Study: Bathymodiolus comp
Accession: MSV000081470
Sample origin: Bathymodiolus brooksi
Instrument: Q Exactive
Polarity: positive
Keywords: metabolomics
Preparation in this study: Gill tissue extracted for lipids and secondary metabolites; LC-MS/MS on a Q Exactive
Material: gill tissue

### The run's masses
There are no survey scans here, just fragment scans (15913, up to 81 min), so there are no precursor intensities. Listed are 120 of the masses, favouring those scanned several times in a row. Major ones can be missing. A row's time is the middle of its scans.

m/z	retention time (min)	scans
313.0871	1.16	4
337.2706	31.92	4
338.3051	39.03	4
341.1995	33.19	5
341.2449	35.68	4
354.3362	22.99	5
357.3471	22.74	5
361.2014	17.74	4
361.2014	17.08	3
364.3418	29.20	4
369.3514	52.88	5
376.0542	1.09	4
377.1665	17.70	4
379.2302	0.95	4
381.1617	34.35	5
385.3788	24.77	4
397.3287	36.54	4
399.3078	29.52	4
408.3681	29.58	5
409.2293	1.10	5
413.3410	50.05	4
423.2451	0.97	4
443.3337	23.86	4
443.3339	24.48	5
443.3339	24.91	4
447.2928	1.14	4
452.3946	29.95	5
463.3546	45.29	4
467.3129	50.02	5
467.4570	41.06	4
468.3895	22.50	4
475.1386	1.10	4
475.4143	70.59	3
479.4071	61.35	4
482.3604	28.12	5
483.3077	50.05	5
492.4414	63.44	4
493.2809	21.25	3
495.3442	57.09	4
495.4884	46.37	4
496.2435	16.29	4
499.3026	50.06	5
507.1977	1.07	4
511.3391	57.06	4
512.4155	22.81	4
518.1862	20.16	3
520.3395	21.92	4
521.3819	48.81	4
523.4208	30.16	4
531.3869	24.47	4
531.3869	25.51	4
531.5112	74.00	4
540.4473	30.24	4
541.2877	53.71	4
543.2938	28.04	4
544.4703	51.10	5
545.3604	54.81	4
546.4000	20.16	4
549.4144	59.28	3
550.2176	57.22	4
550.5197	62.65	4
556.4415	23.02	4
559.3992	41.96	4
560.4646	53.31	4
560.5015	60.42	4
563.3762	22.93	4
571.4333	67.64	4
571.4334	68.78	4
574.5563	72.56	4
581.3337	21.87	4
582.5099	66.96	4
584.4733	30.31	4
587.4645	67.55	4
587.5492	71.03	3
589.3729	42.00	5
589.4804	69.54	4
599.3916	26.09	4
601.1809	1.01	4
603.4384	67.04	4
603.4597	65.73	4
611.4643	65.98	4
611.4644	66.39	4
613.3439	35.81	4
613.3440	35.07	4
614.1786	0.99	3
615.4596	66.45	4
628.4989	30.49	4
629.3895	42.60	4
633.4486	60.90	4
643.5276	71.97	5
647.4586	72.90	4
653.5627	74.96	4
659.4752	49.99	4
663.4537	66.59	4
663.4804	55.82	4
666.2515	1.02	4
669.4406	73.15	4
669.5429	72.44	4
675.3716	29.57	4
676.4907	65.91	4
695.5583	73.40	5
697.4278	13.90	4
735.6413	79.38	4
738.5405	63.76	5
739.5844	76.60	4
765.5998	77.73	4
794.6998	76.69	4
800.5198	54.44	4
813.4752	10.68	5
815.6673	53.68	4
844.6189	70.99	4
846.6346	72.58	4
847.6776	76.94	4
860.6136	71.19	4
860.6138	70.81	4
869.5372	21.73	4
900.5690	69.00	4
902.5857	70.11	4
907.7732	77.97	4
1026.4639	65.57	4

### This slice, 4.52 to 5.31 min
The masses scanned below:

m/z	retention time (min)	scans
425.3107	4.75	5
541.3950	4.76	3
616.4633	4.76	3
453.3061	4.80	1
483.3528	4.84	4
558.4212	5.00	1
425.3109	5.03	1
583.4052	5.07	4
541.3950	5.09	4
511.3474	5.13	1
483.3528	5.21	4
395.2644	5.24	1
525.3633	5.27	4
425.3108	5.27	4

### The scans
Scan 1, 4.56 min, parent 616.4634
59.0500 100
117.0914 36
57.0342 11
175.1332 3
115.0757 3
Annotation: Tentatively PPG (10), CC(O)COC(C)COC(C)COC(C)COC(C)COC(C)COC(C)COC(C)COC(C)COC(C)CO (C30H62O11, [M+NH4]+). (p = 0.58).
Annotated peaks:
  117.0914 C6H13O2+
  59.0500 C3H7O+
  57.0342 C3H5O+
Chance of each structure for C30H62O11 [M+NH4]+:
  PPG (10), CC(O)COC(C)COC(C)COC(C)COC(C)COC(C)COC(C)COC(C)COC(C)COC(C)CO, p=58%
  CC(O)COC(C)COC(C)COC(C)COC(C)COCC(C)OCC(C)OCC(C)OCC(C)OCC(C)O, p=6%
  not listed, p=36%

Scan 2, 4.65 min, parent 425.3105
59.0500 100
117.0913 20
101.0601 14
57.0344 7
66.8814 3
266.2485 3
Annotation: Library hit: PPG (7); C21H44O8; [M+H]+; CC(O)COC(C)COC(C)COC(C)COC(C)COC(C)COC(C)CO.
Annotated peaks:
  117.0913 C6H13O2+
  59.0500 C3H7O+
  57.0344 C3H5O+

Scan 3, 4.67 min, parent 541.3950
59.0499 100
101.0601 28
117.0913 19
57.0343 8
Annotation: Neutral formula C27H56O10 ([M+H]+); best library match PPG (9), SMILES CC(O)COC(C)COC(C)COC(C)COC(C)COC(C)COC(C)COC(C)COC(C)CO. Regioisomers cannot be ruled out by MS2.
Annotated peaks:
  117.0913 C6H13O2+
  59.0499 C3H7O+
  57.0343 C3H5O+

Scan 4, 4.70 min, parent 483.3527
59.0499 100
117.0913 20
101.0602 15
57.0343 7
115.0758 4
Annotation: [M+H]+ of PPG (8) (C24H50O9); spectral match. CC(O)COC(C)COC(C)COC(C)COC(C)COC(C)COC(C)COC(C)CO Isomers are not excluded.
Annotated peaks:
  117.0913 C6H13O2+
  115.0758 C6H11O2+
  59.0499 C3H7O+
  57.0343 C3H5O+

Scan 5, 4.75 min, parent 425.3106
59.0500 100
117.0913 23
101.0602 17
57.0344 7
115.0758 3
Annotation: C21H44O8, seen as [M+H]+. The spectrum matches PPG (7), C(OC(C)COC(C)COC(C)COC(C)COC(C)COC(C)CO)C(C)O (MSI level 2). Regioisomers cannot be ruled out by MS2.
Annotated peaks:
  117.0913 C6H13O2+
  115.0758 C6H11O2+
  59.0500 C3H7O+
  57.0344 C3H5O+

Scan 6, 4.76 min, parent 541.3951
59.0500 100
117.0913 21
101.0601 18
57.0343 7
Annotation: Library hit: PPG (9); C27H56O10; [M+H]+; CC(COC(C)COC(C)COC(C)COC(C)COC(C)COC(C)CO)OCC(C)OCC(C)O. Regioisomers cannot be ruled out by MS2.
Annotated peaks:
  117.0913 C6H13O2+
  59.0500 C3H7O+
  57.0343 C3H5O+

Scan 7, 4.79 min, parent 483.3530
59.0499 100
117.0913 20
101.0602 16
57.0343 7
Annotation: [M+H]+, C24H50O9, CC(O)COC(C)COC(C)COC(C)COC(C)COC(C)COC(C)COC(C)CO, PPG (8) [level 2].
Annotated peaks:
  117.0913 C6H13O2+
  59.0499 C3H7O+
  57.0343 C3H5O+

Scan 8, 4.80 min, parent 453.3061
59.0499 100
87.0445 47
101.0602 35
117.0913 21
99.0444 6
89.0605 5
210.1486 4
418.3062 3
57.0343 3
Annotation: Ion formula probably C22H45O9+. (p = 0.54).
Annotated peaks:
  117.0913 C6H13O2+
  101.0602 C5H9O2+
  99.0444 C5H7O2+
  89.0605 C4H9O2+
  87.0445 C4H7O2+
  59.0499 C3H7O+
Chance of each structure for C22H44O9 [M+H]+:
  CC(O)COC(C)COC(C)COC(C)COC(C)COC(C)COC(C)COC=O (in silico), p=13%
  not listed, p=87%

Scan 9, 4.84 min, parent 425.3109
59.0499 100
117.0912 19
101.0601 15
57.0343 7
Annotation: Neutral formula C21H44O8 ([M+H]+); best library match PPG (7), SMILES CC(O)COC(C)COC(C)COC(C)COC(C)COC(C)COC(C)CO.
Annotated peaks:
  117.0912 C6H13O2+
  59.0499 C3H7O+
  57.0343 C3H5O+

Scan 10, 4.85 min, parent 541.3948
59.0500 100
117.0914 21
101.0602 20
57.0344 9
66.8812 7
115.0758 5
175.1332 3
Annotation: [M+H]+, C27H56O10, CC(O)COC(C)COC(C)COC(C)COC(C)COC(C)COC(C)COC(C)COC(C)CO, PPG (9) [level 2].
Annotated peaks:
  175.1332 C9H19O3+
  117.0914 C6H13O2+
  115.0758 C6H11O2+
  59.0500 C3H7O+
  57.0344 C3H5O+

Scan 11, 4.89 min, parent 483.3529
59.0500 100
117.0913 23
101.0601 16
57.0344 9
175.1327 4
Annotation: Neutral formula C24H50O9 ([M+H]+); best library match PPG (8), SMILES CC(O)COC(C)COC(C)COC(C)COC(C)COC(C)COC(C)COC(C)CO.
Annotated peaks:
  175.1327 C9H19O3+
  117.0913 C6H13O2+
  59.0500 C3H7O+
  57.0344 C3H5O+

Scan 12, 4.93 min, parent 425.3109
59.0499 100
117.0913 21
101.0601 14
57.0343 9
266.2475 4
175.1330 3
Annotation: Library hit: PPG (7); C21H44O8; [M+H]+; CC(O)COC(C)COC(C)COC(C)COC(C)COC(C)COC(C)CO. No standard was run, so an isomer is possible.
Annotated peaks:
  175.1330 C9H19O3+
  117.0913 C6H13O2+
  59.0499 C3H7O+
  57.0343 C3H5O+

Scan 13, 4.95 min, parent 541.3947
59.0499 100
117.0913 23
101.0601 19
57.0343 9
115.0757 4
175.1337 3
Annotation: C27H56O10, seen as [M+H]+. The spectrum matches PPG (9), CC(O)COC(C)COC(C)COC(C)COC(C)COC(C)COC(C)COC(C)COC(C)CO (MSI level 2).
Annotated peaks:
  175.1337 C9H19O3+
  117.0913 C6H13O2+
  115.0757 C6H11O2+
  59.0499 C3H7O+
  57.0343 C3H5O+

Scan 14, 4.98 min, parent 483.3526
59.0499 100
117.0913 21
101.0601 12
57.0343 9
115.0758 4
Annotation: [M+H]+, C24H50O9, CC(O)COC(C)COC(C)COC(C)COC(C)COC(C)COC(C)COC(C)CO, PPG (8) [level 2].
Annotated peaks:
  117.0913 C6H13O2+
  115.0758 C6H11O2+
  59.0499 C3H7O+
  57.0343 C3H5O+

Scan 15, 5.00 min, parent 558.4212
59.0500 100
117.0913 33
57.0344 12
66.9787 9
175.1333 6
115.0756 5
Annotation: PPG (9), CC(O)COC(C)COC(C)COC(C)COC(C)COC(C)COC(C)COC(C)COC(C)CO or a close isomer (C27H56O10, [M+NH4]+). (p = 0.93). Class: Organooxygen compounds.
Annotated peaks:
  175.1333 C9H19O3+
  117.0913 C6H13O2+
  115.0756 C6H11O2+
  59.0500 C3H7O+
  57.0344 C3H5O+
Chance of each structure for C27H56O10 [M+NH4]+:
  PPG (9), CC(O)COC(C)COC(C)COC(C)COC(C)COC(C)COC(C)COC(C)COC(C)CO, p=48%
  not listed, p=52%

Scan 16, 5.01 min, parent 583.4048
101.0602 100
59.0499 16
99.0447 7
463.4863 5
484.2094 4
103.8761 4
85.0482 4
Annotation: Fragments with one fitting formula: 101.0602 C5H9O2+, 99.0447 C5H7O2+. Ranked ion formulas (unconfirmed): C29H59O11+, score 0.49.

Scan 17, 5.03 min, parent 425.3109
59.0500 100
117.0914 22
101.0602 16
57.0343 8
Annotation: Putatively PPG (7) (C21H44O8, [M+H]+): O(CC(C)OCC(C)OCC(C)O)C(C)COC(C)COC(C)COC(C)CO.
Annotated peaks:
  117.0914 C6H13O2+
  59.0500 C3H7O+
  57.0343 C3H5O+

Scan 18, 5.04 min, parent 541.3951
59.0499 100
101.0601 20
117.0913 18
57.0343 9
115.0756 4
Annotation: Neutral formula C27H56O10 ([M+H]+); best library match PPG (9), SMILES CC(O)COC(C)COC(C)COC(C)COC(C)COC(C)COC(C)COC(C)COC(C)CO.
Annotated peaks:
  117.0913 C6H13O2+
  115.0756 C6H11O2+
  59.0499 C3H7O+
  57.0343 C3H5O+

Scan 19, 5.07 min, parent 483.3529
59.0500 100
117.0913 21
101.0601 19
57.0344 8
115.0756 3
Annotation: PPG (8), C24H50O9, [M+H]+, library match (level 2). SMILES CC(O)COC(C)COC(C)COC(C)COC(C)COC(C)COC(C)COC(C)CO.
Annotated peaks:
  117.0913 C6H13O2+
  115.0756 C6H11O2+
  59.0500 C3H7O+
  57.0344 C3H5O+

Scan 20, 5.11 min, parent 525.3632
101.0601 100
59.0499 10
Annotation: Ion formula C26H53O10+; adduct and structure open. (p = 0.91).
Annotated peaks:
  101.0601 C5H9O2+
  59.0499 C3H7O+
Chance of each structure for C26H52O10 [M+H]+:
  CC(=O)OCCCOCCCOCCCOCCCOCCCOCCCOCCCOCCCO, p=20%
  CCCCCCCOCCOCCOCCOCCOCCOCCOCCOCCC(=O)OCC, p=7%
  not listed, p=73%

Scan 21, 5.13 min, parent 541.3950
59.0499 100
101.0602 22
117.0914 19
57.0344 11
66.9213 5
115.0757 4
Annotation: [M+H]+ of PPG (9) (C27H56O10); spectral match. CC(O)COC(C)COC(C)COC(C)COC(C)COC(C)COC(C)COC(C)COC(C)CO.
Annotated peaks:
  117.0914 C6H13O2+
  115.0757 C6H11O2+
  59.0499 C3H7O+
  57.0344 C3H5O+

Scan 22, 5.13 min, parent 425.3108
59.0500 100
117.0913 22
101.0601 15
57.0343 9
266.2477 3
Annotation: Putatively PPG (7) (C21H44O8, [M+H]+): O(CC(C)O)C(C)COC(C)COC(C)COC(C)COC(C)COC(C)CO Isomers are not excluded.
Annotated peaks:
  117.0913 C6H13O2+
  59.0500 C3H7O+
  57.0343 C3H5O+

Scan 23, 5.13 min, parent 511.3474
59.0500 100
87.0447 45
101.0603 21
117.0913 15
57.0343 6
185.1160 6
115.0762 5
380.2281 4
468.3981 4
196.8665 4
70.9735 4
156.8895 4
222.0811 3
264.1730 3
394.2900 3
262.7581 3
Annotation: Ion C25H51O10+, likely [M+H]+ of C25H50O10; structure open. (p = 0.86).
Annotated peaks:
  117.0913 C6H13O2+
  115.0762 C6H11O2+
  101.0603 C5H9O2+
  87.0447 C4H7O2+
  59.0500 C3H7O+
  57.0343 C3H5O+

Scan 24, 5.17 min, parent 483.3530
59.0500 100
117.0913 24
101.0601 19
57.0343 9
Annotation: PPG (8), C24H50O9, [M+H]+, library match (level 2). SMILES CC(O)COC(C)COC(C)COC(C)COC(C)COC(C)COC(C)COC(C)CO Stereochemistry is not determined.
Annotated peaks:
  117.0913 C6H13O2+
  59.0500 C3H7O+
  57.0343 C3H5O+

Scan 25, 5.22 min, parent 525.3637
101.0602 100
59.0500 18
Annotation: Ion formula probably C26H53O10+. (p = 0.90).
Annotated peaks:
  101.0602 C5H9O2+
  59.0500 C3H7O+

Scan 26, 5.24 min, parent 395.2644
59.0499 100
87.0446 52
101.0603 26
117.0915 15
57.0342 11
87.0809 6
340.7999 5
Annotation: Ion C19H39O8+, likely [M+H]+ of C19H38O8; structure open. (p = 0.73).
Annotated peaks:
  117.0915 C6H13O2+
  101.0603 C5H9O2+
  87.0809 C5H11O+
  87.0446 C4H7O2+
  59.0499 C3H7O+
  57.0342 C3H5O+

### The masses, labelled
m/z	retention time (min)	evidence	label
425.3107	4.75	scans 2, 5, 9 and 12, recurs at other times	putatively PPG (7), C21H44O8 [M+H]+, usually a lab contaminant (perhaps background, or a peak's tail)
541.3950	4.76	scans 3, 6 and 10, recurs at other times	putatively PPG (9), C27H56O10 [M+H]+, usually a lab contaminant (perhaps background, or a peak's tail)
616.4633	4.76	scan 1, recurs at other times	tentatively PPG (10), C30H62O11 [M+NH4]+, usually a lab contaminant (perhaps background, or a peak's tail)
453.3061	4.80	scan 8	tentatively C22H45O9+
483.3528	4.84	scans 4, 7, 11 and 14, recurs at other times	putatively PPG (8), C24H50O9 [M+H]+, usually a lab contaminant (perhaps background, or a peak's tail)
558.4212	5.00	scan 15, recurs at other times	PPG (9) or an isomer, C27H56O10 [M+NH4]+, usually a lab contaminant (perhaps background, or a peak's tail)
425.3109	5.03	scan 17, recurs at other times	putatively PPG (7), C21H44O8 [M+H]+, usually a lab contaminant (perhaps background, or a peak's tail)
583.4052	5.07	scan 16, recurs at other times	unassigned (perhaps background, or a peak's tail)
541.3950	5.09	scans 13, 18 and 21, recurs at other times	putatively PPG (9), C27H56O10 [M+H]+, usually a lab contaminant (perhaps background, or a peak's tail)
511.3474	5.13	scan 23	probably C25H50O10 [M+H]+
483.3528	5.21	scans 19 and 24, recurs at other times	putatively PPG (8), C24H50O9 [M+H]+, usually a lab contaminant (perhaps background, or a peak's tail)
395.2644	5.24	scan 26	probably C19H38O8 [M+H]+
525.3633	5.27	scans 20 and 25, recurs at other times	C26H53O10+ (perhaps background, or a peak's tail)
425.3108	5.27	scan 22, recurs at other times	putatively PPG (7), C21H44O8 [M+H]+, usually a lab contaminant (perhaps background, or a peak's tail)